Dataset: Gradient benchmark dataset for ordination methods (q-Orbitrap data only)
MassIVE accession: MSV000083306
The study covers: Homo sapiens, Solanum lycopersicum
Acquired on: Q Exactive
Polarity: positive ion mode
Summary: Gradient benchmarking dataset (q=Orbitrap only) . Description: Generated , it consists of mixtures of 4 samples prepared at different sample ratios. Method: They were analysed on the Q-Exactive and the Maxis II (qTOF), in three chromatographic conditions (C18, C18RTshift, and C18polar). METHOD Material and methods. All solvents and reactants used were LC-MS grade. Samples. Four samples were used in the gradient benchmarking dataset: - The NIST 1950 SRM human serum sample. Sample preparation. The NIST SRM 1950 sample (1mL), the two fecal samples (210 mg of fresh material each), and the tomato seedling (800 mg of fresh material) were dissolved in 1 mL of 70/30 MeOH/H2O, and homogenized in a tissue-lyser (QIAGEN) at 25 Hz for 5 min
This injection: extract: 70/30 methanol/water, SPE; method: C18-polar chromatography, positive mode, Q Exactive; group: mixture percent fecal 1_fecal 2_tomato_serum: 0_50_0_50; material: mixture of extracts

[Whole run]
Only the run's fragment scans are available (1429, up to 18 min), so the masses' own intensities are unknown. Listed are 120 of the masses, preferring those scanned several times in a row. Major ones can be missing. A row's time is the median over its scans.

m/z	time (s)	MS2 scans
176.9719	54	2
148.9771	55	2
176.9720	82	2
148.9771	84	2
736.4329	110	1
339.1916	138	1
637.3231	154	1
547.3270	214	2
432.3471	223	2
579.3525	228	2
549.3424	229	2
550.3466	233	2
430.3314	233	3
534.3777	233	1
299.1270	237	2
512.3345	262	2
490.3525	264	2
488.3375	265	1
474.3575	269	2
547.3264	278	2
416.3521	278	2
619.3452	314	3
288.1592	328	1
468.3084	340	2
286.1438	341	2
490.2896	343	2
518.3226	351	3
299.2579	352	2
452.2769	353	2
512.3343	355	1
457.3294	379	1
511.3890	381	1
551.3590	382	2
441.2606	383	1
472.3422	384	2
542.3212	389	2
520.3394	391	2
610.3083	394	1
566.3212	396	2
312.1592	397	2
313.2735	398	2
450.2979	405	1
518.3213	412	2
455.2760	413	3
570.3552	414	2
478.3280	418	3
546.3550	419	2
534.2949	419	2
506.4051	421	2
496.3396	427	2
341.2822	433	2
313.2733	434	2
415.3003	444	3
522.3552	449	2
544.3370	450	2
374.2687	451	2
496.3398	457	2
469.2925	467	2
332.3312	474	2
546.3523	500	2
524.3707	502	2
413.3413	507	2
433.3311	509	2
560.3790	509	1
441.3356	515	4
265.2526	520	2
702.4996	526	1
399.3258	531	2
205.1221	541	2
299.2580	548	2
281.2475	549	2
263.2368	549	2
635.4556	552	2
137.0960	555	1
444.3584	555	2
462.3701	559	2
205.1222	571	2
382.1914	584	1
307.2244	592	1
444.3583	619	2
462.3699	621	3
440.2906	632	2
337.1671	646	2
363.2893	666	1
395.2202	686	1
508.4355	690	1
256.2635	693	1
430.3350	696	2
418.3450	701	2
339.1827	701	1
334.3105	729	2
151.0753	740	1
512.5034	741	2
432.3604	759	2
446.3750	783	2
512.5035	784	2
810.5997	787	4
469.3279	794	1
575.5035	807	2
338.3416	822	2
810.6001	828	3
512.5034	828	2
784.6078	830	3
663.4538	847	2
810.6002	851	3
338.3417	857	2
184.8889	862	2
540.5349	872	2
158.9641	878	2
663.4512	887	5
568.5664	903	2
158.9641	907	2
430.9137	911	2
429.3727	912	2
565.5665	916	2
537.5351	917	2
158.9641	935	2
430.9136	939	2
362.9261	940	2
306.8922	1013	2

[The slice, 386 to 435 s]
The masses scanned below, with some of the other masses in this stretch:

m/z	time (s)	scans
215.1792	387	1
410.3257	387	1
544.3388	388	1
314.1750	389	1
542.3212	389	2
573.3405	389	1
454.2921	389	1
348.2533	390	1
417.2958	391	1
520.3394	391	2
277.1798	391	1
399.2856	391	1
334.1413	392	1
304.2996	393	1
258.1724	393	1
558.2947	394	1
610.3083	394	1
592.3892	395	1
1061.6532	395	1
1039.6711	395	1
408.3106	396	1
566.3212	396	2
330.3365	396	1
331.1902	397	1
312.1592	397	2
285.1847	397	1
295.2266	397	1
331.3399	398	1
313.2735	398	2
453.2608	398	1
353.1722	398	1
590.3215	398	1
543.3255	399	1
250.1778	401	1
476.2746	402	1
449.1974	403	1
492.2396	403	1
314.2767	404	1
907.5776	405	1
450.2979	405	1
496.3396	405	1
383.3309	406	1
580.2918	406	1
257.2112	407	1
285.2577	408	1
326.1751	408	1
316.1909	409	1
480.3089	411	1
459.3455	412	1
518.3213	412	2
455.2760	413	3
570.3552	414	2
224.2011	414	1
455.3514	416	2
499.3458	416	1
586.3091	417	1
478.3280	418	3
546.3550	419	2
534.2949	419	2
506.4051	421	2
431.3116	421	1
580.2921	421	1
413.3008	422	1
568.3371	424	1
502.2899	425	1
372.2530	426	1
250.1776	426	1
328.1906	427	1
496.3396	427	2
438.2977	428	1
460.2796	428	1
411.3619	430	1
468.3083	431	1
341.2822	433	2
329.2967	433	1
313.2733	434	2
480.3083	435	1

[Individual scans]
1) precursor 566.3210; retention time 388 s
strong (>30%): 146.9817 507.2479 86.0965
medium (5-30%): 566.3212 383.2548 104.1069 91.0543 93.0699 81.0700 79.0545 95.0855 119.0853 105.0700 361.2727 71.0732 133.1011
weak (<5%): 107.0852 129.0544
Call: Likely formula C28H50NO7P ([M+Na]+, ion C28H50NNaO7P+). Estimated probability 0.98. Likely class: Glycerophospholipids.
Assigned peaks:
79.0545 = C6H7+
81.0700 = C6H9+
86.0965 = C5H12N+
91.0543 = C7H7+
93.0699 = C7H9+
95.0855 = C7H11+
104.1069 = C5H14NO+
105.0700 = C8H9+
107.0852 = C8H11+
119.0853 = C9H11+
129.0544 = C6H9O3+
133.1011 = C10H13+
146.9817 = C2H5NaO4P+
361.2727 = C23H37O3+
507.2479 = C25H41NaO7P+ (C3H9N lost)
566.3212 = C28H50NNaO7P+ (precursor)

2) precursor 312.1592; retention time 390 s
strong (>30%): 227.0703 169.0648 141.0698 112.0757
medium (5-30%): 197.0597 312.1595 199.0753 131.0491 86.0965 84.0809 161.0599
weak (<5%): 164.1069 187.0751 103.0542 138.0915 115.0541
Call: [M+H]+ of C19H21NO3; a weak lead is Piperettine, O=C(C=CC=CC=Cc1ccc2c(c1)OCO2)N1CCCCC1 or something close to it. Estimated probability 0.53. Likely class: Benzodioxoles.
Assigned peaks:
84.0809 = C5H10N+
86.0965 = C5H12N+
112.0757 = C6H10NO+
131.0491 = C9H7O+
141.0698 = C11H9+
161.0599 = C10H9O2+
164.1069 = C10H14NO+
169.0648 = C12H9O+
197.0597 = C13H9O2+
199.0753 = C13H11O2+
227.0703 = C14H11O3+ (C5H11N lost)
312.1595 = C19H22NO3+ (precursor)
Structure candidates for C19H21NO3 [M+H]+, most likely first:
Piperettine, O=C(C=CC=CC=Cc1ccc2c(c1)OCO2)N1CCCCC1 41%
none of these 59%

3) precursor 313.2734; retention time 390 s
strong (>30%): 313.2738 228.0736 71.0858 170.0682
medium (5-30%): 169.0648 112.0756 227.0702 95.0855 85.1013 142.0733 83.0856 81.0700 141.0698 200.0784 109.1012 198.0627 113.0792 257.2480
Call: Tentative composition C19H37O3+. A better scan would help confirm this.

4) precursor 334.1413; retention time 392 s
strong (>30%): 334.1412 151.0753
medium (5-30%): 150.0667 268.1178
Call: Tentatively Piperettine, O=C(C=CC=CC=Cc1ccc2c(c1)OCO2)N1CCCCC1 (C19H21NO3, [M+Na]+). Estimated probability 0.67. Likely class: Benzodioxoles. Another ion of the same compound would help confirm this.
Assigned peaks:
150.0667 = C9H10O2+•
151.0753 = C9H11O2+
334.1412 = C19H21NNaO3+ (precursor)

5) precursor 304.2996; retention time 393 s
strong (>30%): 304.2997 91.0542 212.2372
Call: [M]+ of C21H38N; a weak lead is Benzododecinium, CCCCCCCCCCCC[N+](C)(C)Cc1ccccc1 or something close to it. Estimated probability 0.54. Likely class: Benzene and substituted derivatives.
Assigned peaks:
91.0542 = C7H7+
212.2372 = C14H30N+ (C7H8 lost)
304.2997 = C21H38N+ (precursor)

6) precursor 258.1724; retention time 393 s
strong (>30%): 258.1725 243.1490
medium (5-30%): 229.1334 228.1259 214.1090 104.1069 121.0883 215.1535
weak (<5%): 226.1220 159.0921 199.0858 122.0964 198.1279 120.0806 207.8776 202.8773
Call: Low-mass fragments fit 159.0921 C10H11N2+.

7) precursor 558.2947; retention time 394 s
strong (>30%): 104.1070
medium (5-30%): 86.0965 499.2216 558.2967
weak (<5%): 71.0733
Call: A weak lead: LPC 18:2, C26H50NO7P, [M+K]+. Estimated probability 0.58.
Assigned peaks:
86.0965 = C5H12N+
104.1070 = C5H14NO+
499.2216 = C23H41KO7P+ (C3H9N lost)
558.2967 = C26H50KNO7P+ (precursor)

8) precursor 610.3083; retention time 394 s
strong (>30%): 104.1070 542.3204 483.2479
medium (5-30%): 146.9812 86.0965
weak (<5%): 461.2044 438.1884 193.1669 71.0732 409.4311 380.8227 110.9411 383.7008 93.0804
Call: Low-mass fragments fit 104.1070 C5H14NO+, 86.0965 C5H12N+. Often a marker: 104.1070 (choline), 86.0965 (leucine or isoleucine immonium); isomers are possible.

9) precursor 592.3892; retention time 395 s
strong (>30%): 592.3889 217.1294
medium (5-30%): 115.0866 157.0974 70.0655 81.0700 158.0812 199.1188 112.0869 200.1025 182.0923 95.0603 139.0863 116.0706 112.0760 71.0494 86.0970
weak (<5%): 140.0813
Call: Likely formula C31H53N5O4S ([M+H]+, ion C31H54N5O4S+). Estimated probability 0.85.
Assigned peaks:
70.0655 = C4H8N+
71.0494 = C4H7O+
81.0700 = C6H9+
86.0970 = C5H12N+
95.0603 = C5H7N2+
112.0760 = C6H10NO+
112.0869 = C5H10N3+
115.0866 = C5H11N2O+
116.0706 = C5H10NO2+
139.0863 = C7H11N2O+
140.0813 = C6H10N3O+
157.0974 = C7H13N2O2+
158.0812 = C7H12NO3+
182.0923 = C8H12N3O2+
199.1188 = C8H15N4O2+
200.1025 = C8H14N3O3+
217.1294 = C8H17N4O3+
592.3889 = C31H54N5O4S+ (precursor)
Structure candidates for C31H53N5O4S [M+H]+, most likely first:
CC(=O)NC(CCCN=C(N)N)C(=O)NC(CSCC=C(C)CCC=C(C)CCC=C(C)CCC=C(C)C)C(=O)O (in silico) 18%
none of these 82%

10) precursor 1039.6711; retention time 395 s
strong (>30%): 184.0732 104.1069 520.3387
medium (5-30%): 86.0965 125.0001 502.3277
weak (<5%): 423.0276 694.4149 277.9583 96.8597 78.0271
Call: Comes out with scan 7, and together they fit one molecule, C26H50NO7P, as [M+K]+ there and [2M+H]+ here. So this ion is probably C52H101N2O14P2+.
Assigned peaks:
86.0965 = C5H12N+
104.1069 = C5H14NO+
125.0001 = C2H6O4P+
184.0732 = C5H15NO4P+
502.3277 = C26H49NO6P+

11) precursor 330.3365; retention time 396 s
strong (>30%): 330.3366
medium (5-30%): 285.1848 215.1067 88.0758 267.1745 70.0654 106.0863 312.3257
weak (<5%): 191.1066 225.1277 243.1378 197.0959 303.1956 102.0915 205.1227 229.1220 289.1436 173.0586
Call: Ion formula C20H44NO2+; adduct and structure open.

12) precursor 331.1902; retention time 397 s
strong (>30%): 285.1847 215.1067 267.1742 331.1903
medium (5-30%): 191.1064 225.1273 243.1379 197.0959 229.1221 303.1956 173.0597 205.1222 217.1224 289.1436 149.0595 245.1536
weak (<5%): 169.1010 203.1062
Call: Level 2: carnosol | C20H26O4 | [M+H]+ | CC(C)c1cc2c(c(O)c1O)C13CCCC(C)(C)C1CC2OC3=O. Belongs to Lipids and lipid-like molecules / Prenol lipids.
Assigned peaks:
149.0595 = C9H9O2+
169.1010 = C13H13+
173.0597 = C11H9O2+
191.1064 = C12H15O2+
197.0959 = C14H13O+
203.1062 = C13H15O2+
205.1222 = C13H17O2+
215.1067 = C14H15O2+
217.1224 = C14H17O2+
225.1273 = C16H17O+
229.1221 = C15H17O2+
243.1379 = C16H19O2+ (C4H8O2 lost)
245.1536 = C16H21O2+ (C4H6O2 lost)
267.1742 = C19H23O+ (CH2O2 + H2O lost)
285.1847 = C19H25O2+ (CH2O2 lost)
289.1436 = C17H21O4+ (C3H6 lost)
303.1956 = C19H27O3+ (CO lost)
331.1903 = C20H27O4+ (precursor)

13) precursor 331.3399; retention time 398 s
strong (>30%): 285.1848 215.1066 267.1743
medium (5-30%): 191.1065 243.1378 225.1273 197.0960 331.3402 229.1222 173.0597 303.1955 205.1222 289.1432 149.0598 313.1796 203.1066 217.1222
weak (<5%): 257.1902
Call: Tentative composition C20H44NO2+. The selected precursor is its M+1 isotope peak.

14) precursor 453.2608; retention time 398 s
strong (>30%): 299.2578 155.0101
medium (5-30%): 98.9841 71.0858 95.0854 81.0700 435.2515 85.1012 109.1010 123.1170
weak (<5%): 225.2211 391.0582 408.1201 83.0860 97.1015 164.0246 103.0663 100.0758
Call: Tentative composition C21H42O8P+. Estimated probability 0.70.
Assigned peaks:
71.0858 = C5H11+
81.0700 = C6H9+
85.1012 = C6H13+
95.0854 = C7H11+
98.9841 = H4O4P+
109.1010 = C8H13+
123.1170 = C9H15+
155.0101 = C3H8O5P+
225.2211 = C15H29O+
299.2578 = C18H35O3+
435.2515 = C21H40O7P+ (H2O lost)

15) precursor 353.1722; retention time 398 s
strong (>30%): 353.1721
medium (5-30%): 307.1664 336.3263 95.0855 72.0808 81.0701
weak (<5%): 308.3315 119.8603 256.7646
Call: Appears at about the same time as scan 12, and the two masses fit one molecule, C20H26O4, as [M+H]+ there and [M+Na]+ here. That would make the ion C20H26NaO4+.
Assigned peaks:
81.0701 = C6H9+
95.0855 = C7H11+
307.1664 = C19H24NaO2+ (CH2O2 lost)
353.1721 = C20H26NaO4+ (precursor)

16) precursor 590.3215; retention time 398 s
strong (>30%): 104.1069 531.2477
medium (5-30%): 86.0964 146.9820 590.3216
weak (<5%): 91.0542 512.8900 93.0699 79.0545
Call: Likely the lipid LPC 22:6 (C30H50NO7P, [M+Na]+). Estimated probability 0.86.
Assigned peaks:
86.0964 = C5H12N+
104.1069 = C5H14NO+
146.9820 = C2H5NaO4P+
531.2477 = C27H41NaO7P+ (C3H9N lost)
590.3216 = C30H50NNaO7P+ (precursor)

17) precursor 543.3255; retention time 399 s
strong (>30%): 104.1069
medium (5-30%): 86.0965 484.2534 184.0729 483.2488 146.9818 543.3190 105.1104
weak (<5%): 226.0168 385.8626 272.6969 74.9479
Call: Likely the lipid LPC 18:2 (C26H50NO7P, [M+Na]+). The selected precursor is its M+1 isotope peak. Estimated probability 0.85.

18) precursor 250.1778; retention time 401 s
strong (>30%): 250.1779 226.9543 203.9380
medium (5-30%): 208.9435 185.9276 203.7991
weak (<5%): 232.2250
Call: Likely inorganic or metal-containing ion. Estimated probability 0.80.

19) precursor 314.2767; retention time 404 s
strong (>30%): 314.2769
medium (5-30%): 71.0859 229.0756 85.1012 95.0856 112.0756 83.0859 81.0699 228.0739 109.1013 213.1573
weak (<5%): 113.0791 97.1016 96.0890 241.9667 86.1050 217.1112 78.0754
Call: Low-mass fragments fit 112.0756 C6H10NO+, 109.1013 C8H13+, 97.1016 C7H13+, 95.0856 C7H11+, 85.1012 C6H13+, 83.0859 C6H11+, 81.0699 C6H9+, 71.0859 C5H11+.

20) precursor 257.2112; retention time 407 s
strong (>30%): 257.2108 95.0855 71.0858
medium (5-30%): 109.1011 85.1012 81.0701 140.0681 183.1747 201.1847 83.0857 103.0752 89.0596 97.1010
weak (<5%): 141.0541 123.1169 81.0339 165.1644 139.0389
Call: Likely the lipid MG 12:0 (C15H30O4, [M+H-H2O]+). Estimated probability 0.83.
Assigned peaks:
71.0858 = C5H11+
81.0339 = C5H5O+
81.0701 = C6H9+
83.0857 = C6H11+
85.1012 = C6H13+
95.0855 = C7H11+
97.1010 = C7H13+
103.0752 = C5H11O2+
109.1011 = C8H13+
123.1169 = C9H15+
165.1644 = C12H21+ (C3H8O3 lost)
183.1747 = C12H23O+ (C3H6O2 lost)
201.1847 = C12H25O2+ (C3H4O lost)
257.2108 = C15H29O3+ (precursor)

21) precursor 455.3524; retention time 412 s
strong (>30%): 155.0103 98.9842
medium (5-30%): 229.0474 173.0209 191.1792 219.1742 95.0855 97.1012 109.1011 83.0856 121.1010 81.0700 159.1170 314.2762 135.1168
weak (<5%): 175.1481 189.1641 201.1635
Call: Ion formula C30H47O3+; adduct and structure open. Much of the strong signal is not assigned to this ion.

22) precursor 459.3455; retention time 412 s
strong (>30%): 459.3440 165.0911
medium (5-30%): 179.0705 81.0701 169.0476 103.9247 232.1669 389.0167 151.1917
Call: Tentative composition C29H47O4+. Estimated probability 0.90. Likely class: Prenol lipids. A better scan would help confirm this.
Assigned peaks:
81.0701 = C6H9+
165.0911 = C10H13O2+
179.0705 = C10H11O3+
459.3440 = C29H47O4+ (precursor)
Structure candidates for C29H46O4 [M+H]+, most likely first:
Cc1c(C)c2c(c(C=O)c1O)CCC(C)(C(=O)CCC(C)CCCC(C)CCCC(C)C)O2 14%
CC(=CCCC(C)=CCCC(C)=CCCC(C)(O)CCc1c(C)c(O)c(C)c(C)c1O)CO 5%
CC(=CCCC(C)CCCC(C)CCCC1(C)CCc2c(C)c(O)c(C)c(C)c2O1)C(=O)O (in silico) 3%
none of these 78%

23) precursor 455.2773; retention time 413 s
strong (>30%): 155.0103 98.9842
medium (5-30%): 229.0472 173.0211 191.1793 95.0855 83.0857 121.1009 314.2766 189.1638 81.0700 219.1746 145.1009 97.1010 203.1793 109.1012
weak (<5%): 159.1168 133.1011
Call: A weak lead: LPG O-15:1, C21H43O8P, [M+H]+. Estimated probability 0.67.
Assigned peaks:
81.0700 = C6H9+
83.0857 = C6H11+
95.0855 = C7H11+
97.1010 = C7H13+
98.9842 = H4O4P+
109.1012 = C8H13+
121.1009 = C9H13+
133.1011 = C10H13+
145.1009 = C11H13+
155.0103 = C3H8O5P+
159.1168 = C12H15+
173.0211 = C3H10O6P+
189.1638 = C14H21+
191.1793 = C14H23+
203.1793 = C15H23+
219.1746 = C15H23O+
229.0472 = C6H14O7P+

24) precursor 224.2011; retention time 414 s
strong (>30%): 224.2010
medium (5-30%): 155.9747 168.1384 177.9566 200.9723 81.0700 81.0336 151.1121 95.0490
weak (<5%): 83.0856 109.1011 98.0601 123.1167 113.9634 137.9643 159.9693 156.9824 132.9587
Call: Ion formula C14H26NO+; adduct and structure open. Estimated probability 0.99.
Assigned peaks:
81.0336 = C5H5O+
81.0700 = C6H9+
83.0856 = C6H11+
95.0490 = C6H7O+
98.0601 = C5H8NO+
109.1011 = C8H13+
123.1167 = C9H15+
151.1121 = C10H15O+ (C4H11N lost)
168.1384 = C10H18NO+ (C4H8 lost)
224.2010 = C14H26NO+ (precursor)

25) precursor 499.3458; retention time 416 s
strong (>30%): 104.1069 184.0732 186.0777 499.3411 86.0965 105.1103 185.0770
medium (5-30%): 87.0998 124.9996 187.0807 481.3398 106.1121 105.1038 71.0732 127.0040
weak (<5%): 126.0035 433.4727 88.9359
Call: Low-mass fragments fit 104.1069 C5H14NO+, 86.0965 C5H12N+. Often a marker: 104.1069 (choline); isomers are possible.

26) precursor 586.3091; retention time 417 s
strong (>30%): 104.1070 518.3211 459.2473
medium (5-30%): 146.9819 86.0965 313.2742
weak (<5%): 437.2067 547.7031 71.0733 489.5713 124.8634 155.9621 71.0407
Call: Low-mass fragments fit 104.1070 C5H14NO+, 86.0965 C5H12N+. Often a marker: 104.1070 (choline); isomers are possible.

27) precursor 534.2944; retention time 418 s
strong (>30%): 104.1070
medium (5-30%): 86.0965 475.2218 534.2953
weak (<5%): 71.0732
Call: Likely the lipid LPC 16:0 (C24H50NO7P, [M+K]+). Estimated probability 0.82.
Assigned peaks:
86.0965 = C5H12N+
104.1070 = C5H14NO+
475.2218 = C21H41KO7P+ (C3H9N lost)
534.2953 = C24H50KNO7P+ (precursor)

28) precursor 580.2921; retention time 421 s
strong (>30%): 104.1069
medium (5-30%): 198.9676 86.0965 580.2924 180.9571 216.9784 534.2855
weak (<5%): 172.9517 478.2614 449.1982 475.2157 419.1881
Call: Low-mass fragments fit 104.1069 C5H14NO+, 86.0965 C5H12N+. Often a marker: 104.1069 (choline); isomers are possible.

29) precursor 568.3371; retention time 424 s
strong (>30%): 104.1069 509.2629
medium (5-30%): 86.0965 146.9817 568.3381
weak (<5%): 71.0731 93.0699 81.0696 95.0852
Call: A weak lead: LPC 20:3, C28H52NO7P, [M+Na]+. Estimated probability 0.63.
Assigned peaks:
86.0965 = C5H12N+
104.1069 = C5H14NO+
146.9817 = C2H5NaO4P+
509.2629 = C25H43NaO7P+ (C3H9N lost)
568.3381 = C28H52NNaO7P+ (precursor)

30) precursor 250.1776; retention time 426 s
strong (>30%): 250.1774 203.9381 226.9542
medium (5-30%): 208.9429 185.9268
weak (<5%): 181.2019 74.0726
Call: Likely inorganic or metal-containing ion. Estimated probability 0.80.

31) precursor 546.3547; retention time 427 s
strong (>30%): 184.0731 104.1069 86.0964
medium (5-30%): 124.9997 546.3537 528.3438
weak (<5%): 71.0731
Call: Appears at about the same time as scan 29, and the two masses fit one molecule, C28H52NO7P, as [M+Na]+ there and [M+H]+ here. LPC 20:3, C28H52NO7P, [M+H]+; lysophosphatidylcholine by its class-specific fragments.
Assigned peaks:
86.0964 = C5H12N+
104.1069 = C5H14NO+
124.9997 = C2H6O4P+
184.0731 = C5H15NO4P+
528.3438 = C28H51NO6P+ (H2O lost)
546.3537 = C28H53NO7P+ (precursor)

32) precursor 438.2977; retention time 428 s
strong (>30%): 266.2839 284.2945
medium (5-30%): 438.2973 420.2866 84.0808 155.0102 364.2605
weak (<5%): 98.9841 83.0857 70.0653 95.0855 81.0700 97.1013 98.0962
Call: C21H44NO6P, seen as [M+H]+: LPE O-16:1.
Assigned peaks:
81.0700 = C6H9+
83.0857 = C6H11+
84.0808 = C5H10N+
95.0855 = C7H11+
97.1013 = C7H13+
98.0962 = C6H12N+
98.9841 = H4O4P+
155.0102 = C3H8O5P+
266.2839 = C18H36N+
284.2945 = C18H38NO+
364.2605 = C18H39NO4P+ (C3H6O2 lost)
420.2866 = C21H43NO5P+ (H2O lost)
438.2973 = C21H45NO6P+ (precursor)

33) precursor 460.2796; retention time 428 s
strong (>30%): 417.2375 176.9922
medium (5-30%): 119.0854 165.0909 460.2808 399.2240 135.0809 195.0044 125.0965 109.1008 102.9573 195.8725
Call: Elutes with scan 32, and the two masses fit one molecule, C21H44NO6P, as [M+H]+ there and [M+Na]+ here. That would make the ion C21H44NNaO6P+.
Assigned peaks:
102.9573 = C2O3P+
109.1008 = C8H13+
119.0854 = C9H11+
125.0965 = C8H13O+
135.0809 = C9H11O+
165.0909 = C10H13O2+
176.9922 = C3H7NaO5P+
417.2375 = C19H39NaO6P+ (C2H5N lost)
460.2808 = C21H44NNaO6P+ (precursor)

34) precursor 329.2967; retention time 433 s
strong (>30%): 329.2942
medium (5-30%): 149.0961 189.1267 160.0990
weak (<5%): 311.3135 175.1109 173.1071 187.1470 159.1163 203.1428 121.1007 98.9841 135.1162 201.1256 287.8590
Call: Low-mass fragments fit 173.1071 C11H13N2+, 121.1007 C9H13+.

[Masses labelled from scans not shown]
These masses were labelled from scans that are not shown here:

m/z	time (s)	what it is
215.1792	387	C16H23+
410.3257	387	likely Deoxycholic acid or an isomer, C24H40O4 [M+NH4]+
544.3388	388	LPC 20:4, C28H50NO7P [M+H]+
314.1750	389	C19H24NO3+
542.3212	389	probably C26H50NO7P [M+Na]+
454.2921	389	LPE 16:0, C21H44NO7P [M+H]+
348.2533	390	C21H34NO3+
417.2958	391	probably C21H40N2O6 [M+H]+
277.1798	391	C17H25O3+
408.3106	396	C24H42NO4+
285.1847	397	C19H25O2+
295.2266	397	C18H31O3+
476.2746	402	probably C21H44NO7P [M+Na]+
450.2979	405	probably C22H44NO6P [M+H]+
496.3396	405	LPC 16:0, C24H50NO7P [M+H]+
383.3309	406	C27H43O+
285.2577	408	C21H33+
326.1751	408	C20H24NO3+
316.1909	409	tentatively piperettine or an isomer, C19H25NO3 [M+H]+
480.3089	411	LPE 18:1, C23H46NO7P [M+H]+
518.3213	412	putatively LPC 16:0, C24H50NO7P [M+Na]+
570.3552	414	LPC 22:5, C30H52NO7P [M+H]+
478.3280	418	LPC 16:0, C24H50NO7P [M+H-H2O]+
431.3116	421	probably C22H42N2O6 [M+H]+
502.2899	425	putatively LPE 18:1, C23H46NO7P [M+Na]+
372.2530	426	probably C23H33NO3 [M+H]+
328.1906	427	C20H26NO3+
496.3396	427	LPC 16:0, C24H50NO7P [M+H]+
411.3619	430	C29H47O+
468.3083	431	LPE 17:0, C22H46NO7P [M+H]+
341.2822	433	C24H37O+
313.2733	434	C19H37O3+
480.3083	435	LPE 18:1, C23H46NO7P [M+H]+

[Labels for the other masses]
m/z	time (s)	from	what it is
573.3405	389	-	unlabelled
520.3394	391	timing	probably [M+H]+ of the molecule that gives 558.2947 (tentatively LPC 18:2)
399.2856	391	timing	probably [M+H-H2O]+ of the molecule that gives 417.2958 (C21H40N2O6)
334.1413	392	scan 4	tentatively Piperettine, C19H21NO3 [M+Na]+
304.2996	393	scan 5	tentatively Benzododecinium or an isomer, C21H38N [M]+, usually a lab contaminant
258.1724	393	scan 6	unlabelled
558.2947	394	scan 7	tentatively LPC 18:2, C26H50NO7P [M+K]+
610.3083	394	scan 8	unlabelled
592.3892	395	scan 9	probably C31H53N5O4S [M+H]+
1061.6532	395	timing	probably [2M+Na]+ of the molecule that gives 558.2947 (tentatively LPC 18:2)
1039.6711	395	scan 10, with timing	probably [2M+H]+ of the molecule that gives 558.2947 (tentatively LPC 18:2)
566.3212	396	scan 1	probably C28H50NO7P [M+Na]+
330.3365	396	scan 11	probably C20H44NO2+
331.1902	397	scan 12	putatively carnosol, C20H26O4 [M+H]+
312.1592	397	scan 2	tentatively Piperettine or an isomer, C19H21NO3 [M+H]+
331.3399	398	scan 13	perhaps an isotope peak of C20H44NO2+
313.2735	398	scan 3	tentatively C19H37O3+
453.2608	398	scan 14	tentatively C21H42O8P+
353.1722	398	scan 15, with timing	probably [M+Na]+ of the molecule that gives 331.1902 (putatively carnosol)
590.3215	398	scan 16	likely LPC 22:6, C30H50NO7P [M+Na]+
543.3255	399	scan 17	perhaps an isotope peak of C26H50NNaO7P+
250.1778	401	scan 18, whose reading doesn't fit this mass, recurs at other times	unlabelled (perhaps background, or a peak's tail)
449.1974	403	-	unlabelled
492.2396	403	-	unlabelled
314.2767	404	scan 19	unlabelled
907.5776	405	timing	probably [2M+H]+ of the molecule that gives 476.2746 (C21H44NO7P)
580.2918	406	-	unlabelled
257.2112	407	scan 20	likely MG 12:0, C15H30O4 [M+H-H2O]+
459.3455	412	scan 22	tentatively C29H47O4+
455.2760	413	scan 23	tentatively LPG O-15:1, C21H43O8P [M+H]+
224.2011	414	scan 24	C14H26NO+
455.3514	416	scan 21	probably C30H47O3+ (the spectrum may be mixed)
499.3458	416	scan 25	unlabelled
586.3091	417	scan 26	unlabelled
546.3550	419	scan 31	LPC 20:3, C28H52NO7P [M+H]+
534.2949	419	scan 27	likely LPC 16:0, C24H50NO7P [M+K]+
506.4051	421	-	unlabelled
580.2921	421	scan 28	unlabelled
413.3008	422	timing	probably [M+H-H2O]+ of the molecule that gives 431.3116 (C22H42N2O6)
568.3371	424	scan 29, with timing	probably [M+Na]+ of the molecule that gives 546.3550 (LPC 20:3)
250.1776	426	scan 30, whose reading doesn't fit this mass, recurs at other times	unlabelled (perhaps background, or a peak's tail)
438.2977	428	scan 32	putatively LPE O-16:1, C21H44NO6P [M+H]+
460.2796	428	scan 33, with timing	probably [M+Na]+ of the molecule that gives 438.2977 (putatively LPE O-16:1)
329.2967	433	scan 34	unlabelled

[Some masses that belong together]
- At 391 s, 2 masses probably come from one molecule, C21H40N2O6: 417.2958 [M+H]+ and 399.2856 [M+H-H2O]+.
- At 394 s, 4 masses probably come from one molecule, tentatively LPC 18:2 (C26H50NO7P): 558.2947 [M+K]+, 520.3394 [M+H]+, 1039.6711 [2M+H]+ and 1061.6532 [2M+Na]+.
- At 397 s, 2 masses probably come from one molecule, putatively carnosol (C20H26O4): 331.1902 [M+H]+ and 353.1722 [M+Na]+.
- At 402 s, 2 masses probably come from one molecule, C21H44NO7P: 476.2746 [M+Na]+ and 907.5776 [2M+H]+.
- At 419 s, 2 masses probably come from one molecule, LPC 20:3 (C28H52NO7P): 546.3550 [M+H]+ and 568.3371 [M+Na]+.
- At 421 s, 2 masses probably come from one molecule, C22H42N2O6: 431.3116 [M+H]+ and 413.3008 [M+H-H2O]+.
- At 428 s, 2 masses probably come from one molecule, putatively LPE O-16:1 (C21H44NO6P): 438.2977 [M+H]+ and 460.2796 [M+Na]+.